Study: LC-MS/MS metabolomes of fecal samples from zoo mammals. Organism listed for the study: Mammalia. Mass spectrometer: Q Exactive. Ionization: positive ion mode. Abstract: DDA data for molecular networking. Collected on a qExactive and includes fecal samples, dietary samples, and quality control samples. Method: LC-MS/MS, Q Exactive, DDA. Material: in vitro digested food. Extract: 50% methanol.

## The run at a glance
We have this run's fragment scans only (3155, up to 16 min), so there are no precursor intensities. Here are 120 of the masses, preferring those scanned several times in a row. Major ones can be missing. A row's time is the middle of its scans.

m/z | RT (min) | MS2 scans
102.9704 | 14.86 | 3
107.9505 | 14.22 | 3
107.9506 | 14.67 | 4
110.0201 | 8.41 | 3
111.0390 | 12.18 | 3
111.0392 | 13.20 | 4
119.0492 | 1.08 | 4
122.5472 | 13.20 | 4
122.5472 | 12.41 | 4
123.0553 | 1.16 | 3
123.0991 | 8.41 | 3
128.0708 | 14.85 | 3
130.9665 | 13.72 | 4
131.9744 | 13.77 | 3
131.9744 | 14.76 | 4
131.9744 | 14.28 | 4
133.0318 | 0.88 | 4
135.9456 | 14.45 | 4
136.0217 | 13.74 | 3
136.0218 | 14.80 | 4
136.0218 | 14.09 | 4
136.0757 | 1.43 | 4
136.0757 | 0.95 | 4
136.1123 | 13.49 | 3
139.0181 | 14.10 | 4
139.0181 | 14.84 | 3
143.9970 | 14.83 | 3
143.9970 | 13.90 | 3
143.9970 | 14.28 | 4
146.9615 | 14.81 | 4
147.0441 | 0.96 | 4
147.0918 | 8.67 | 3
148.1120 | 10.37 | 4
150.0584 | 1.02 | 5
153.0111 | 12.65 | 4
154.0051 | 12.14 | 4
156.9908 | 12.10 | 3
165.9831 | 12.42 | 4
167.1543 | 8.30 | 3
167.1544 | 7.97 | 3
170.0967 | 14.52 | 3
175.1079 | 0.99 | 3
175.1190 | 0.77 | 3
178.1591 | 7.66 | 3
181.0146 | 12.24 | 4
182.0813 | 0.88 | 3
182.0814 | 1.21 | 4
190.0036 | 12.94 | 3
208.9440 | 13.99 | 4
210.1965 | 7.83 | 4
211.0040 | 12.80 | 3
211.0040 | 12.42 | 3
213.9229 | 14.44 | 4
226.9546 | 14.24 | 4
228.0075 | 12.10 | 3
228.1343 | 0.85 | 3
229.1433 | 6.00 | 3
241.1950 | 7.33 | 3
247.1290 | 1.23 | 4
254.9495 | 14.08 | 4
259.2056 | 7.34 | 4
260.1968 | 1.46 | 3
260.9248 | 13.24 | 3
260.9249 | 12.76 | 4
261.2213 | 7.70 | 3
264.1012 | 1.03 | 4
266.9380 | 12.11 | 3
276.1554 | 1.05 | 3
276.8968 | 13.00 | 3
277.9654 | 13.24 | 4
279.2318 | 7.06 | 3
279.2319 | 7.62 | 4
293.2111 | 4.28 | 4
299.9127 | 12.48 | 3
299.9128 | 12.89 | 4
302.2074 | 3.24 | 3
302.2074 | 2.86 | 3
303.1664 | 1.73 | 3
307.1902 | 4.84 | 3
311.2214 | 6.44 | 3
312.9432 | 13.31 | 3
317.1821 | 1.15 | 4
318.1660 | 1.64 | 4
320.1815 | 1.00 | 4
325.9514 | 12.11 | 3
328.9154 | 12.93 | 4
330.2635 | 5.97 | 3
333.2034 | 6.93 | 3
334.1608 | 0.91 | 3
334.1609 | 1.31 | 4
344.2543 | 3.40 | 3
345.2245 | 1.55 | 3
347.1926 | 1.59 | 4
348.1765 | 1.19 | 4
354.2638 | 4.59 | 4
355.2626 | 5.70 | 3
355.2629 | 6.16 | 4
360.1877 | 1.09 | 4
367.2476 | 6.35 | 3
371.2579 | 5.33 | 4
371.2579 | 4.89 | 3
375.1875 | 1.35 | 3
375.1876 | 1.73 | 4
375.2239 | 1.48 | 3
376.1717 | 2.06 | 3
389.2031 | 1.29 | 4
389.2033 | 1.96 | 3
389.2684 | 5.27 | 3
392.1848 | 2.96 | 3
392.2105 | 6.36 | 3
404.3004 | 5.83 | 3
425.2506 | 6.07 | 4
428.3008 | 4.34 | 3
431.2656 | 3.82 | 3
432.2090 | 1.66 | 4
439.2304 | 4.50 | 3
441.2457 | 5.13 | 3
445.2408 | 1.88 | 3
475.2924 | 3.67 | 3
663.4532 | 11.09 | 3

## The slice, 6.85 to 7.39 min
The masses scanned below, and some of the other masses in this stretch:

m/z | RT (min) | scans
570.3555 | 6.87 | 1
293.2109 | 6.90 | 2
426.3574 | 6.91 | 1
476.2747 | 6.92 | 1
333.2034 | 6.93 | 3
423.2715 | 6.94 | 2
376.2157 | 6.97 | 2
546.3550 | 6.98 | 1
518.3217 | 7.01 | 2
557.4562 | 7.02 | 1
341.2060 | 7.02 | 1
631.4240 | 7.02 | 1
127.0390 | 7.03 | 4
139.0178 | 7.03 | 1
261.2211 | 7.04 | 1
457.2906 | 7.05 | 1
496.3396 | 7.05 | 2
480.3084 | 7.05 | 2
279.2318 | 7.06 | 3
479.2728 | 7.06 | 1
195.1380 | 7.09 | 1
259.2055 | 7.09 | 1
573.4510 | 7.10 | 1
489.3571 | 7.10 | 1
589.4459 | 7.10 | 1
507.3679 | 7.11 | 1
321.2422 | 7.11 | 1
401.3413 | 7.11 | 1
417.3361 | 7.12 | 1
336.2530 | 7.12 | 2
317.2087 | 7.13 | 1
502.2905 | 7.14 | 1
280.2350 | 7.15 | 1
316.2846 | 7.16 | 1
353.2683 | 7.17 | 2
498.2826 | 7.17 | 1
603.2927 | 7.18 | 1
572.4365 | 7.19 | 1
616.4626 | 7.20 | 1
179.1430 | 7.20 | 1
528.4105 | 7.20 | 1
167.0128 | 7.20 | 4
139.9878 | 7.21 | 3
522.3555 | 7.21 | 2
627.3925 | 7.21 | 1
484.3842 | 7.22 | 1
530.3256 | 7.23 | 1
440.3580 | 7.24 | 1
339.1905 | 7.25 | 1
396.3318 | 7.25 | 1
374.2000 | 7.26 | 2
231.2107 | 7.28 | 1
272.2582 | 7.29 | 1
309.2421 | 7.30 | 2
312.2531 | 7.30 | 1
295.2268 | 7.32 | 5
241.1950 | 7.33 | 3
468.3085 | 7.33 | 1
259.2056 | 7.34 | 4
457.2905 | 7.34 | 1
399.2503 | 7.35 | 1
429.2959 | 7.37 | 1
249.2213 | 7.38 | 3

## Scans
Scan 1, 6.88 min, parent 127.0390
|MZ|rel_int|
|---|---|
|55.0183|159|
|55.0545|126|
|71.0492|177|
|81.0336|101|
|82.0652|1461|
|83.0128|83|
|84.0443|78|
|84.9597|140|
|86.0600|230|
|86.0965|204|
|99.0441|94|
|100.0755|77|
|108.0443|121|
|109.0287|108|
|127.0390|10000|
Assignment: Low-mass fragments fit 109.0287 C6H5O2+, 99.0441 C5H7O2+, 83.0128 C4H3O2+, 81.0336 C5H5O+, 71.0492 C4H7O+, 55.0545 C4H7+, 55.0183 C3H3O+. No formula scored well. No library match.

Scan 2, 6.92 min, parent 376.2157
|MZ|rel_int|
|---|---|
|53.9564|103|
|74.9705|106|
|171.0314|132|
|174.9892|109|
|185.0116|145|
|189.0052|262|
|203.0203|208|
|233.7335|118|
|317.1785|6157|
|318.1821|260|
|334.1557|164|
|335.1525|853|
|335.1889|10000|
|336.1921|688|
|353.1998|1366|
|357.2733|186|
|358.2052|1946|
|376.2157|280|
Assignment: Precursor loses H2O to 358.2052. Tentative formulas, best first: C18H34NO5S+, score 0.31. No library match.

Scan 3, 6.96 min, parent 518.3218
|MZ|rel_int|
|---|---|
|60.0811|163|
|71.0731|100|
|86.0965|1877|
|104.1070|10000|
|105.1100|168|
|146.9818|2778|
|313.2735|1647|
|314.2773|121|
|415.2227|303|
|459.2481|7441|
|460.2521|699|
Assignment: Lipid LPC 16:0 (C24H50NO7P, [M+Na]+), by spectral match. Branching and the place of the chain on the backbone are not determined.
Fragment ions: 459.2481: C21H41NaO7P+ (loss of C3H9N); 415.2227: C19H37NaO6P+; 313.2735: C19H37O3+; 146.9818: C2H5NaO4P+; 104.1070: C5H14NO+; 86.0965: C5H12N+

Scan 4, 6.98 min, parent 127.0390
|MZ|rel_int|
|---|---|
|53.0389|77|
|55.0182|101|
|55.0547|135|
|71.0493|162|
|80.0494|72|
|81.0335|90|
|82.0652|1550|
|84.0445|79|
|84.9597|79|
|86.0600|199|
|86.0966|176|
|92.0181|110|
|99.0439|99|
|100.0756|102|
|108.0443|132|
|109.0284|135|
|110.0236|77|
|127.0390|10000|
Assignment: Low-mass fragments fit 109.0284 C6H5O2+, 99.0439 C5H7O2+, 81.0335 C5H5O+, 71.0493 C4H7O+, 55.0547 C4H7+, 55.0182 C3H3O+. No formula scored well. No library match.

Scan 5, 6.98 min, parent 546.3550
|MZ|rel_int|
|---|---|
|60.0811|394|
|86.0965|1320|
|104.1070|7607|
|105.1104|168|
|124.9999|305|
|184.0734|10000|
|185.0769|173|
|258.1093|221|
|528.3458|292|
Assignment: LPC 20:3, C28H52NO7P, [M+H]+; lysophosphatidylcholine by its class-specific fragments.
Fragment ions: 184.0734: C5H15NO4P+; 104.1070: C5H14NO+; 86.0965: C5H12N+

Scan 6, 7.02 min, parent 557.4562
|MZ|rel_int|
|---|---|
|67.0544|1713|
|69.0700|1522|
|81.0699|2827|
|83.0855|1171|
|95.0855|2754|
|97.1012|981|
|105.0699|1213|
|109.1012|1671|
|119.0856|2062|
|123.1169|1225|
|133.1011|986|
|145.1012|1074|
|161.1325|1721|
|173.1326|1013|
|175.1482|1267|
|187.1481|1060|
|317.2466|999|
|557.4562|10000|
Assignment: Composition C36H61O4+; not identified further. Estimated probability 1.00. Likely class: Fatty Acyls.
Fragment ions: 557.4562: C36H61O4+ (precursor); 317.2466: C21H33O2+; 187.1481: C14H19+; 175.1482: C13H19+; 173.1326: C13H17+; 161.1325: C12H17+; 145.1012: C11H13+; 133.1011: C10H13+; 123.1169: C9H15+; 119.0856: C9H11+; 109.1012: C8H13+; 105.0699: C8H9+; 97.1012: C7H13+; 95.0855: C7H11+; 83.0855: C6H11+; 81.0699: C6H9+; 69.0700: C5H9+; 67.0544: C5H7+

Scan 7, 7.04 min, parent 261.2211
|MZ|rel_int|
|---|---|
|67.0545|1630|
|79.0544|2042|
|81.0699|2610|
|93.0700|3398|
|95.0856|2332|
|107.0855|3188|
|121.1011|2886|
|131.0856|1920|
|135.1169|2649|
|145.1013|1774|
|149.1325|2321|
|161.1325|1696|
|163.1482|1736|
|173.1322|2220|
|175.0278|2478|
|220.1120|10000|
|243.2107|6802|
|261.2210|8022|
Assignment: Composition C18H29O+; not identified further. Estimated probability 1.00.
Fragment ions: 261.2210: C18H29O+ (precursor); 243.2107: C18H27+ (loss of H2O); 173.1322: C13H17+ (loss of C5H12O); 163.1482: C12H19+ (loss of C6H10O); 161.1325: C12H17+; 149.1325: C11H17+; 145.1013: C11H13+; 135.1169: C10H15+; 131.0856: C10H11+; 121.1011: C9H13+; 107.0855: C8H11+; 95.0856: C7H11+; 93.0700: C7H9+; 81.0699: C6H9+; 79.0544: C6H7+; 67.0545: C5H7+

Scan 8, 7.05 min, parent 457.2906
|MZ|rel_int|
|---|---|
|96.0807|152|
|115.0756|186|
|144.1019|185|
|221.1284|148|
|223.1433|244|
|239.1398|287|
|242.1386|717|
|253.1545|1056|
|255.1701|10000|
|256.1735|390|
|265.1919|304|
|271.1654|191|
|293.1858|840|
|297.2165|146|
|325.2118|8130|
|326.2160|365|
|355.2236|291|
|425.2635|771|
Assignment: Ion C23H41N2O7+, likely [M+H]+ of C23H40N2O7; structure open. Estimated probability 0.85.
Fragment ions: 425.2635: C22H37N2O6+ (loss of CH4O); 325.2118: C17H29N2O4+; 293.1858: C16H25N2O3+; 255.1701: C13H23N2O3+; 253.1545: C13H21N2O3+; 242.1386: C12H20NO4+

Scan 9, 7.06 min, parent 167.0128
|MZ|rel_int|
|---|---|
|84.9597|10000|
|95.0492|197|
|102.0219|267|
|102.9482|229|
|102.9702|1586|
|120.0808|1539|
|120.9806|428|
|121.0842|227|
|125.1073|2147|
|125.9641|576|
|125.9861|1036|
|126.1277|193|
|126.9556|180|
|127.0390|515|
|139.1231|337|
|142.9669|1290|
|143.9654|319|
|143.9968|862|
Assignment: Reads as inorganic or metal-containing ion. A better scan would help confirm this. Estimated probability 0.78.

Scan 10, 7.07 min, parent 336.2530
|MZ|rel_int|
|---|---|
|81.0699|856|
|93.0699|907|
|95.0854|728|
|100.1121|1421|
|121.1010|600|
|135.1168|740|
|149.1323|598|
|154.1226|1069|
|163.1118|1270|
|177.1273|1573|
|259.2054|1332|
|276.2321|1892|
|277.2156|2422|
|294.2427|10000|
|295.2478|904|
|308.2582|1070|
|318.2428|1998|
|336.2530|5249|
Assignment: Composition C20H34NO3+; not identified further. Estimated probability 0.99.
Fragment ions: 336.2530: C20H34NO3+ (precursor); 318.2428: C20H32NO2+ (loss of H2O); 308.2582: C19H34NO2+ (loss of CO); 294.2427: C18H32NO2+ (loss of C2H2O); 277.2156: C18H29O2+ (loss of C2H5NO); 276.2321: C18H30NO+ (loss of C2H4O2); 259.2054: C18H27O+ (loss of C2H7NO2); 177.1273: C12H17O+; 163.1118: C11H15O+; 154.1226: C9H16NO+; 149.1323: C11H17+; 135.1168: C10H15+; 121.1010: C9H13+; 100.1121: C6H14N+; 95.0854: C7H11+; 93.0699: C7H9+; 81.0699: C6H9+

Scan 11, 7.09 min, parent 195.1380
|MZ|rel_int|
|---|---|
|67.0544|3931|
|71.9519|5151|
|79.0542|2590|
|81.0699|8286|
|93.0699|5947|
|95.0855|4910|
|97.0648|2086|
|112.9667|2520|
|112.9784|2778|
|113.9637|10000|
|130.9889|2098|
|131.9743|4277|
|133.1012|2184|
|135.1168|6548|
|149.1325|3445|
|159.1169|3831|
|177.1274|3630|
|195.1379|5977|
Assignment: Ion C12H19O2+, likely [M+H]+ of C12H18O2; structure open. Estimated probability 0.92.
Fragment ions: 195.1379: C12H19O2+ (precursor); 177.1274: C12H17O+ (loss of H2O); 159.1169: C12H15+ (loss of 2 H2O); 149.1325: C11H17+ (loss of CH2O2); 135.1168: C10H15+ (loss of C2H4O2); 133.1012: C10H13+ (loss of C2H6O2); 97.0648: C6H9O+ (loss of C6H10O); 95.0855: C7H11+; 93.0699: C7H9+; 81.0699: C6H9+; 79.0542: C6H7+; 67.0544: C5H7+

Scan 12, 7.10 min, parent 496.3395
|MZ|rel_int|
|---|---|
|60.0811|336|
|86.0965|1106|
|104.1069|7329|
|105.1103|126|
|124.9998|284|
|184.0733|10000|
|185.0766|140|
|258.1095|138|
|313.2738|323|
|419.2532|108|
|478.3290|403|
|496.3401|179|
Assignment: Comes out with scan 3, and together they fit one molecule, C24H50NO7P, as [M+Na]+ there and [M+H]+ here. lysophosphatidylcholine; LPC 16:0; C24H50NO7P; [M+H]+.
Fragment ions: 496.3401: C24H51NO7P+ (precursor); 478.3290: C24H49NO6P+ (loss of H2O); 184.0733: C5H15NO4P+; 104.1069: C5H14NO+; 86.0965: C5H12N+

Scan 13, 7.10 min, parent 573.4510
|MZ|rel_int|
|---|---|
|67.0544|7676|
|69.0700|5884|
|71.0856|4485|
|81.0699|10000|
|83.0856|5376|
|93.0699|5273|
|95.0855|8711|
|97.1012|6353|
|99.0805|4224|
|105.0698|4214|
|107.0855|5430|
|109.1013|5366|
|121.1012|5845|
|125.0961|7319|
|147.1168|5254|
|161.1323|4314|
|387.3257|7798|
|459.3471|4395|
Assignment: Level 4: C36H60O5 | [M+H]+.
Fragment ions: 459.3471: C29H47O4+; 387.3257: C26H43O2+; 161.1323: C12H17+; 147.1168: C11H15+; 125.0961: C8H13O+; 121.1012: C9H13+; 109.1013: C8H13+; 107.0855: C8H11+; 105.0698: C8H9+; 99.0805: C6H11O+; 97.1012: C7H13+; 95.0855: C7H11+; 93.0699: C7H9+; 83.0856: C6H11+; 81.0699: C6H9+; 71.0856: C5H11+; 69.0700: C5H9+; 67.0544: C5H7+

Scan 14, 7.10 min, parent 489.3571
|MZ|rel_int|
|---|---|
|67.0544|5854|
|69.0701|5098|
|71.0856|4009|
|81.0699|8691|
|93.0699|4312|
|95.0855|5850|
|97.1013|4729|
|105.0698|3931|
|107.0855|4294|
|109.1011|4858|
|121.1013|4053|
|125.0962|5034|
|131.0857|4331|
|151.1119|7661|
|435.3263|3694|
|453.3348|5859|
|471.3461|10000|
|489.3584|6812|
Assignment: Composition C30H49O5+; not identified further. Estimated probability 0.99.
Fragment ions: 489.3584: C30H49O5+ (precursor); 471.3461: C30H47O4+ (loss of H2O); 453.3348: C30H45O3+ (loss of 2 H2O); 435.3263: C30H43O2+ (loss of 3 H2O); 151.1119: C10H15O+; 131.0857: C10H11+; 125.0962: C8H13O+; 121.1013: C9H13+; 109.1011: C8H13+; 107.0855: C8H11+; 105.0698: C8H9+; 97.1013: C7H13+; 95.0855: C7H11+; 93.0699: C7H9+; 81.0699: C6H9+; 71.0856: C5H11+; 69.0701: C5H9+; 67.0544: C5H7+

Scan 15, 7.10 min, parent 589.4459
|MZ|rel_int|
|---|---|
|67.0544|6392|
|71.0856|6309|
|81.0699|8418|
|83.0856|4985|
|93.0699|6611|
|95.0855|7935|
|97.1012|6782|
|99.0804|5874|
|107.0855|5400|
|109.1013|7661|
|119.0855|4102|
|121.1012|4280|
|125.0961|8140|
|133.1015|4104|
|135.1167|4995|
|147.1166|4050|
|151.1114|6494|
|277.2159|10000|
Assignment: Composition C36H61O6+; not identified further. Estimated probability 0.99.
Fragment ions: 277.2159: C18H29O2+; 151.1114: C10H15O+; 147.1166: C11H15+; 135.1167: C10H15+; 133.1015: C10H13+; 125.0961: C8H13O+; 121.1012: C9H13+; 119.0855: C9H11+; 109.1013: C8H13+; 107.0855: C8H11+; 99.0804: C6H11O+; 97.1012: C7H13+; 95.0855: C7H11+; 93.0699: C7H9+; 83.0856: C6H11+; 81.0699: C6H9+; 71.0856: C5H11+; 67.0544: C5H7+

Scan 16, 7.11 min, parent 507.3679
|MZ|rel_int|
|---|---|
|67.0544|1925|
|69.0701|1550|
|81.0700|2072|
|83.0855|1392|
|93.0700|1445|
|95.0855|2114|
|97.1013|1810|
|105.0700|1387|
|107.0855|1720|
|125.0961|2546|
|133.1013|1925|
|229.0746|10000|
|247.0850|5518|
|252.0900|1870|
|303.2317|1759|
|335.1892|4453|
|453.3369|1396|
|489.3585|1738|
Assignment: Ion formula probably C30H51O6+. Estimated probability 0.75.
Fragment ions: 489.3585: C30H49O5+ (loss of H2O); 453.3369: C30H45O3+ (loss of 3 H2O); 303.2317: C20H31O2+; 133.1013: C10H13+; 125.0961: C8H13O+; 107.0855: C8H11+; 105.0700: C8H9+; 97.1013: C7H13+; 95.0855: C7H11+; 93.0700: C7H9+; 83.0855: C6H11+; 81.0700: C6H9+; 69.0701: C5H9+; 67.0544: C5H7+

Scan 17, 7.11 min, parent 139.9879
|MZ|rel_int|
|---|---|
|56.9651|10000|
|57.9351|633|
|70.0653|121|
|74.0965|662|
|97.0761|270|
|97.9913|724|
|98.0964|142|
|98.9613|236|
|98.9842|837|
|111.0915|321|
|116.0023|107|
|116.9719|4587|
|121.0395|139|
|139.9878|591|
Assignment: Reads as inorganic or metal-containing ion. Estimated probability 0.80.

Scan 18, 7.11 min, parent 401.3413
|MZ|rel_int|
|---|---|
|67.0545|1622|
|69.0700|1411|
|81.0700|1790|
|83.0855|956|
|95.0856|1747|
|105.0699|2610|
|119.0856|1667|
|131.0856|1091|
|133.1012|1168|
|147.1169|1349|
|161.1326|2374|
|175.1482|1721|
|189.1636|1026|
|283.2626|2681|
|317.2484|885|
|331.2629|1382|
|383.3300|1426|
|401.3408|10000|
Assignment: Composition C27H45O2+; not identified further. Estimated probability 0.98.
Fragment ions: 401.3408: C27H45O2+ (precursor); 383.3300: C27H43O+ (loss of H2O); 331.2629: C22H35O2+ (loss of C5H10); 317.2484: C21H33O2+ (loss of C6H12); 283.2626: C18H35O2+; 189.1636: C14H21+; 175.1482: C13H19+; 161.1326: C12H17+; 147.1169: C11H15+; 133.1012: C10H13+; 131.0856: C10H11+; 119.0856: C9H11+; 105.0699: C8H9+; 95.0856: C7H11+; 83.0855: C6H11+; 81.0700: C6H9+; 69.0700: C5H9+; 67.0545: C5H7+

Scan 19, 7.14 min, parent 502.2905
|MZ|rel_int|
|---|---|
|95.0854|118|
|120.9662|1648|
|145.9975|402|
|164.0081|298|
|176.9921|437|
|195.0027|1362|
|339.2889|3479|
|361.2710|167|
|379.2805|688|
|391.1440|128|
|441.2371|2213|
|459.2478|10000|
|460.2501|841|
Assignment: LPE 18:1, C23H46NO7P, [M+Na]+ (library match). The chain is known only by its carbons and double bonds. Class: lysophosphatidylethanolamine.
Fragment ions: 459.2478: C21H41NaO7P+ (loss of C2H5N); 441.2371: C21H39NaO6P+ (loss of C2H7NO); 379.2805: C21H40NaO4+; 361.2710: C21H38NaO3+; 339.2889: C21H39O3+; 195.0027: C3H9NaO6P+; 176.9921: C3H7NaO5P+; 164.0081: C2H8NNaO4P+; 145.9975: C2H6NNaO3P+

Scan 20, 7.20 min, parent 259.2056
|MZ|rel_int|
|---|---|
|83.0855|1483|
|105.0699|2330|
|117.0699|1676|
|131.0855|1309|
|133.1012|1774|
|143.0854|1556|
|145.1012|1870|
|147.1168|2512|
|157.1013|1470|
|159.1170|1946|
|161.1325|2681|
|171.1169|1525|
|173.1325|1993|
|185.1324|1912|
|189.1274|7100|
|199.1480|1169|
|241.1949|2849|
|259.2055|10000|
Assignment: Composition C18H27O+; not identified further. Estimated probability 1.00.
Fragment ions: 259.2055: C18H27O+ (precursor); 241.1949: C18H25+ (loss of H2O); 199.1480: C15H19+ (loss of C3H8O); 189.1274: C13H17O+ (loss of C5H10); 185.1324: C14H17+ (loss of C4H10O); 173.1325: C13H17+ (loss of C5H10O); 171.1169: C13H15+ (loss of C5H12O); 161.1325: C12H17+ (loss of C6H10O); 159.1170: C12H15+; 157.1013: C12H13+; 147.1168: C11H15+; 145.1012: C11H13+; 143.0854: C11H11+; 133.1012: C10H13+; 131.0855: C10H11+; 117.0699: C9H9+; 105.0699: C8H9+; 83.0855: C6H11+

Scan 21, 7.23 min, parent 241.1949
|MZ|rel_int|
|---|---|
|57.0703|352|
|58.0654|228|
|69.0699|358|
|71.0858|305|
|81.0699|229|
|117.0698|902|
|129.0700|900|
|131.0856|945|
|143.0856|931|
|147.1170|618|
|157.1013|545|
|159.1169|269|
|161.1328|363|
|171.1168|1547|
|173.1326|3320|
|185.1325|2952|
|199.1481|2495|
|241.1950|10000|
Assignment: Composition C18H25+; not identified further. Estimated probability 0.99.
Fragment ions: 241.1950: C18H25+ (precursor); 199.1481: C15H19+ (loss of C3H6); 185.1325: C14H17+ (loss of C4H8); 173.1326: C13H17+ (loss of C5H8); 171.1168: C13H15+ (loss of C5H10); 161.1328: C12H17+ (loss of C6H8); 159.1169: C12H15+ (loss of C6H10); 157.1013: C12H13+ (loss of C6H12); 147.1170: C11H15+ (loss of C7H10); 143.0856: C11H11+ (loss of C7H14); 131.0856: C10H11+; 129.0700: C10H9+; 117.0698: C9H9+; 81.0699: C6H9+; 71.0858: C5H11+; 69.0699: C5H9+; 57.0703: C4H9+

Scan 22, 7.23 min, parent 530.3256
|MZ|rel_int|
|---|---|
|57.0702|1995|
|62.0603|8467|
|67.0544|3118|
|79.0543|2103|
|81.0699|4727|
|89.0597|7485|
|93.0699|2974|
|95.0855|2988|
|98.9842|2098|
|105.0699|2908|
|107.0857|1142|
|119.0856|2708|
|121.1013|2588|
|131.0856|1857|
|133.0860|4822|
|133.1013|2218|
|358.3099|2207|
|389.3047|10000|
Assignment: [M+H]+ of LPE 22:4, C27H48NO7P (rule-based lipid annotation).
Fragment ions: 389.3047: C25H41O3+; 358.3099: C24H40NO+; 133.1013: C10H13+; 131.0856: C10H11+; 121.1013: C9H13+; 119.0856: C9H11+; 107.0857: C8H11+; 105.0699: C8H9+; 98.9842: H4O4P+; 95.0855: C7H11+; 93.0699: C7H9+; 81.0699: C6H9+; 79.0543: C6H7+; 67.0544: C5H7+; 62.0603: C2H8NO+; 57.0702: C4H9+

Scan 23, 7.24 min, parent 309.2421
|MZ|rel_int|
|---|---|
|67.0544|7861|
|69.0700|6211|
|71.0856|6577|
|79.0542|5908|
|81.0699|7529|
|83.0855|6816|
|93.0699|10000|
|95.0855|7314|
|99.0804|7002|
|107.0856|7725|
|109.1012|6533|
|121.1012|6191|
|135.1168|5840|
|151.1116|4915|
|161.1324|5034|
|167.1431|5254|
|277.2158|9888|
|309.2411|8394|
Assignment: Tentatively the lipid FA 18:3;O methyl ester (C19H32O3, [M+H]+). Estimated probability 0.62.
Fragment ions: 309.2411: C19H33O3+ (precursor); 277.2158: C18H29O2+ (loss of CH4O); 167.1431: C11H19O+; 161.1324: C12H17+; 151.1116: C10H15O+; 135.1168: C10H15+; 121.1012: C9H13+; 109.1012: C8H13+; 107.0856: C8H11+; 99.0804: C6H11O+; 95.0855: C7H11+; 93.0699: C7H9+; 83.0855: C6H11+; 81.0699: C6H9+; 79.0542: C6H7+; 71.0856: C5H11+; 69.0700: C5H9+; 67.0544: C5H7+

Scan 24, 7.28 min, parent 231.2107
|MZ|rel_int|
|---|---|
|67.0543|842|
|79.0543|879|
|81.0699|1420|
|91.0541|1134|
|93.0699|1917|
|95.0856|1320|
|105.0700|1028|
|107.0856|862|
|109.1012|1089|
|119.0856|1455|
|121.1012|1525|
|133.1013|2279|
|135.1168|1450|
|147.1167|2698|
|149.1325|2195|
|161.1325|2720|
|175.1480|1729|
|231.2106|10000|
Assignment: Level 4: C17H27+.
Fragment ions: 231.2106: C17H27+ (precursor); 175.1480: C13H19+ (loss of C4H8); 161.1325: C12H17+ (loss of C5H10); 149.1325: C11H17+ (loss of C6H10); 147.1167: C11H15+ (loss of C6H12); 135.1168: C10H15+ (loss of C7H12); 133.1013: C10H13+ (loss of C7H14); 121.1012: C9H13+; 119.0856: C9H11+; 109.1012: C8H13+; 107.0856: C8H11+; 105.0700: C8H9+; 95.0856: C7H11+; 93.0699: C7H9+; 91.0541: C7H7+; 81.0699: C6H9+; 79.0543: C6H7+; 67.0543: C5H7+

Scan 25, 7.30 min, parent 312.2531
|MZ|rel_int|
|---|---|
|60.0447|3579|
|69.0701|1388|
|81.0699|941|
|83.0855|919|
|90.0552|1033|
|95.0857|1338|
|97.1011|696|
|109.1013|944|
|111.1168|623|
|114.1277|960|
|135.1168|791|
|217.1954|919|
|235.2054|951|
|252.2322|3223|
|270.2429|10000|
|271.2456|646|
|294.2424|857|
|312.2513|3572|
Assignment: Composition C18H34NO3+; not identified further. Estimated probability 0.99.
Fragment ions: 312.2513: C18H34NO3+ (precursor); 294.2424: C18H32NO2+ (loss of H2O); 270.2429: C16H32NO2+ (loss of C2H2O); 252.2322: C16H30NO+ (loss of C2H4O2); 235.2054: C16H27O+ (loss of C2H7NO2); 217.1954: C16H25+; 135.1168: C10H15+; 114.1277: C7H16N+; 111.1168: C8H15+; 109.1013: C8H13+; 97.1011: C7H13+; 95.0857: C7H11+; 90.0552: C3H8NO2+; 83.0855: C6H11+; 81.0699: C6H9+; 69.0701: C5H9+; 60.0447: C2H6NO+

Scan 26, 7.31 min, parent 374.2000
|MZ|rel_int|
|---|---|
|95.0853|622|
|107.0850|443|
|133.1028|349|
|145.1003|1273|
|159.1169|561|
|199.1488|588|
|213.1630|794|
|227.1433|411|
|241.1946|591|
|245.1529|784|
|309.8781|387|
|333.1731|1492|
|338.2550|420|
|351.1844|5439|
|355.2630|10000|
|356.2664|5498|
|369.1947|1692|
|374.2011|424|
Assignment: Low-mass fragments fit 159.1169 C12H15+, 95.0853 C7H11+. No formula scored well. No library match.

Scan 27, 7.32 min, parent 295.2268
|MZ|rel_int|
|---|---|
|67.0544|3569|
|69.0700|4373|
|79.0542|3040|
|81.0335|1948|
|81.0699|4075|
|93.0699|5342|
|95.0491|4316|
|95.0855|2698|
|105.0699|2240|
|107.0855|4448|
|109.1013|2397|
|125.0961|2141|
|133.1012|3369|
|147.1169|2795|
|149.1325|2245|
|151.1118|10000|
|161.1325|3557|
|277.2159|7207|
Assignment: Ion C18H31O3+, likely [M+H]+ of C18H30O3; structure open. Estimated probability 0.99. Likely class: Fatty Acyls.
Fragment ions: 277.2159: C18H29O2+ (loss of H2O); 161.1325: C12H17+; 151.1118: C10H15O+; 149.1325: C11H17+; 147.1169: C11H15+; 133.1012: C10H13+; 125.0961: C8H13O+; 109.1013: C8H13+; 107.0855: C8H11+; 105.0699: C8H9+; 95.0855: C7H11+; 95.0491: C6H7O+; 93.0699: C7H9+; 81.0699: C6H9+; 81.0335: C5H5O+; 79.0542: C6H7+; 69.0700: C5H9+; 67.0544: C5H7+

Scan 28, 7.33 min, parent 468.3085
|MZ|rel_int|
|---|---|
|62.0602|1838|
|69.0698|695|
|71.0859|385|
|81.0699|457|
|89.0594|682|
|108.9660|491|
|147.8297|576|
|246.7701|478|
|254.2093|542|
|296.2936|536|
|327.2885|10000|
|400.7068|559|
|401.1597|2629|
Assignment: Level 3: LPE 17:0 | C22H46NO7P | [M+H]+.
Fragment ions: 327.2885: C20H39O3+; 89.0594: C4H9O2+; 81.0699: C6H9+; 69.0698: C5H9+; 62.0602: C2H8NO+

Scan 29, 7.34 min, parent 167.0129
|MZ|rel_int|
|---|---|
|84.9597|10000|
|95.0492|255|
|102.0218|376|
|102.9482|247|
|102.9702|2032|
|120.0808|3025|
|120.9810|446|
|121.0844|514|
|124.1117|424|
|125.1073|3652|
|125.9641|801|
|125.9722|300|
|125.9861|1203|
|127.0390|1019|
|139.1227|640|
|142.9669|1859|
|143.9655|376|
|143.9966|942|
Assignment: Reads as inorganic or metal-containing ion. A better scan would help confirm this. Estimated probability 0.78.

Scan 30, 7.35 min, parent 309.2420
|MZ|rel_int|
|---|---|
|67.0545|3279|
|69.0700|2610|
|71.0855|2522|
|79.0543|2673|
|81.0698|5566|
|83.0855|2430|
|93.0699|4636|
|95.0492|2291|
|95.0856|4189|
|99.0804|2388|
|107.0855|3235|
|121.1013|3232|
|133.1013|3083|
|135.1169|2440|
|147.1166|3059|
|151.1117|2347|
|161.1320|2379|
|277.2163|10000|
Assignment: Probably FA 18:3;O methyl ester, C19H32O3, as [M+H]+. Estimated probability 0.73.
Fragment ions: 277.2163: C18H29O2+ (loss of CH4O); 161.1320: C12H17+; 151.1117: C10H15O+; 147.1166: C11H15+; 135.1169: C10H15+; 133.1013: C10H13+; 121.1013: C9H13+; 107.0855: C8H11+; 99.0804: C6H11O+; 95.0856: C7H11+; 95.0492: C6H7O+; 93.0699: C7H9+; 83.0855: C6H11+; 81.0698: C6H9+; 79.0543: C6H7+; 71.0855: C5H11+; 69.0700: C5H9+; 67.0545: C5H7+

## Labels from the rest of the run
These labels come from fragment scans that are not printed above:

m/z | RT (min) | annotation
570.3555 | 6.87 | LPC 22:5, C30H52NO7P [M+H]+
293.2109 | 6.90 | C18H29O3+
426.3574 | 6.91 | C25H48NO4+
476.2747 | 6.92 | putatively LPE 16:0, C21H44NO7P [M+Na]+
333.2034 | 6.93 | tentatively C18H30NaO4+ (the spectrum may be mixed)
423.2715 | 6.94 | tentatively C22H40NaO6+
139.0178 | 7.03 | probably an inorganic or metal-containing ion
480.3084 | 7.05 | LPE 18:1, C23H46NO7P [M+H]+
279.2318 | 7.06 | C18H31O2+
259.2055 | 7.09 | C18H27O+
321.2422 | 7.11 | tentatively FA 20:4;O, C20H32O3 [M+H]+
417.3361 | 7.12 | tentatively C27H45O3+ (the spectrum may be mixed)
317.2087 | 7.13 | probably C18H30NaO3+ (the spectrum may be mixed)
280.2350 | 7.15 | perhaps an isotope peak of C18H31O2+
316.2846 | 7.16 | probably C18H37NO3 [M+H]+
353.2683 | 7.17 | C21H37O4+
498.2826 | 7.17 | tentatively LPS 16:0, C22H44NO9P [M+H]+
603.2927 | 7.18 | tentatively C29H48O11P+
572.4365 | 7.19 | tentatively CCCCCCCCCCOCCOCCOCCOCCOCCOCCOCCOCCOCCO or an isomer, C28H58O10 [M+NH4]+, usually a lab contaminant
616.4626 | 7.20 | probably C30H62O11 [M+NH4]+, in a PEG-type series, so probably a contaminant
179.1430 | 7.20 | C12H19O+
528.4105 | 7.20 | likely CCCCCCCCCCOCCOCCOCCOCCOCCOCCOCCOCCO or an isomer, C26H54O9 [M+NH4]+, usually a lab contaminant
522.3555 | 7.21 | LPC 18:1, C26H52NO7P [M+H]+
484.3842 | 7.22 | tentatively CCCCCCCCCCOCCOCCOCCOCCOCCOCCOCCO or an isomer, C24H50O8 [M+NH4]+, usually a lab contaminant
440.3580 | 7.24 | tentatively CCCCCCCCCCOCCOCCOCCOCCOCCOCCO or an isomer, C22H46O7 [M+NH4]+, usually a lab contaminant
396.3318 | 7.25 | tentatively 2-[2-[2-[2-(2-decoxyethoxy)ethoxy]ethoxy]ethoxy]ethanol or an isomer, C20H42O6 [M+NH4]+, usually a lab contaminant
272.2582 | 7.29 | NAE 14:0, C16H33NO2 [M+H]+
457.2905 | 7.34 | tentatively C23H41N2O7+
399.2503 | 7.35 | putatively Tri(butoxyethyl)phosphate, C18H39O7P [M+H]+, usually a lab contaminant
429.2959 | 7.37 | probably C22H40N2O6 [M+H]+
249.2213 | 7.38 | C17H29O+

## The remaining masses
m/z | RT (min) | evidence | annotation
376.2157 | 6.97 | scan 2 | unknown
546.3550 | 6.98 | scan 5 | LPC 20:3, C28H52NO7P [M+H]+
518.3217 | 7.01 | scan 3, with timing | probably [M+Na]+ of the molecule that gives 496.3396 (LPC 16:0)
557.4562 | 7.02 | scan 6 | C36H61O4+
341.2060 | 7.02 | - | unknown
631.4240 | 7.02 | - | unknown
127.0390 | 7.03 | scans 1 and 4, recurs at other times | unknown (perhaps background, or a peak's tail)
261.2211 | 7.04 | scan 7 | C18H29O+
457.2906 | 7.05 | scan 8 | probably C23H40N2O7 [M+H]+
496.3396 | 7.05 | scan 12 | LPC 16:0, C24H50NO7P [M+H]+
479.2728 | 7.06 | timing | probably [M+Na]+ of the molecule that gives 457.2906 (C23H40N2O7)
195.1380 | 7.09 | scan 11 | probably C12H18O2 [M+H]+
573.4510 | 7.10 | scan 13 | probably C36H60O5 [M+H]+
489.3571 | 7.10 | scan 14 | C30H49O5+
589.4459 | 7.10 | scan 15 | C36H61O6+
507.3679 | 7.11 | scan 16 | tentatively C30H51O6+
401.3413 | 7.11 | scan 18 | C27H45O2+
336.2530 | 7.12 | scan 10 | C20H34NO3+
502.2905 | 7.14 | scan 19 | putatively LPE 18:1, C23H46NO7P [M+Na]+
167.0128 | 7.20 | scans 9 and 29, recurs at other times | probably an inorganic or metal-containing ion (perhaps background, or a peak's tail)
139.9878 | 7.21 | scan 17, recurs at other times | probably an inorganic or metal-containing ion (perhaps background, or a peak's tail)
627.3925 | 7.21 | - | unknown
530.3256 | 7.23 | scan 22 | LPE 22:4, C27H48NO7P [M+H]+
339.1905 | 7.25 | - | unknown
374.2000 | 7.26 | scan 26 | unknown
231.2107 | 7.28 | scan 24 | C17H27+
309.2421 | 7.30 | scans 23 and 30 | likely FA 18:3;O methyl ester, C19H32O3 [M+H]+
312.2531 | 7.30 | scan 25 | C18H34NO3+
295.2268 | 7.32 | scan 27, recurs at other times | probably C18H30O3 [M+H]+ (perhaps background, or a peak's tail)
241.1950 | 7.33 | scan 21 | C18H25+
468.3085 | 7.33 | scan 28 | LPE 17:0, C22H46NO7P [M+H]+
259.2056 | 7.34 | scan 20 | C18H27O+

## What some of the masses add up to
- At 7.05 min, 2 masses probably come from one molecule, C23H40N2O7: 457.2906 [M+H]+ and 479.2728 [M+Na]+.
- At 7.05 min, 2 masses probably come from one molecule, LPC 16:0 (C24H50NO7P): 496.3396 [M+H]+ and 518.3217 [M+Na]+.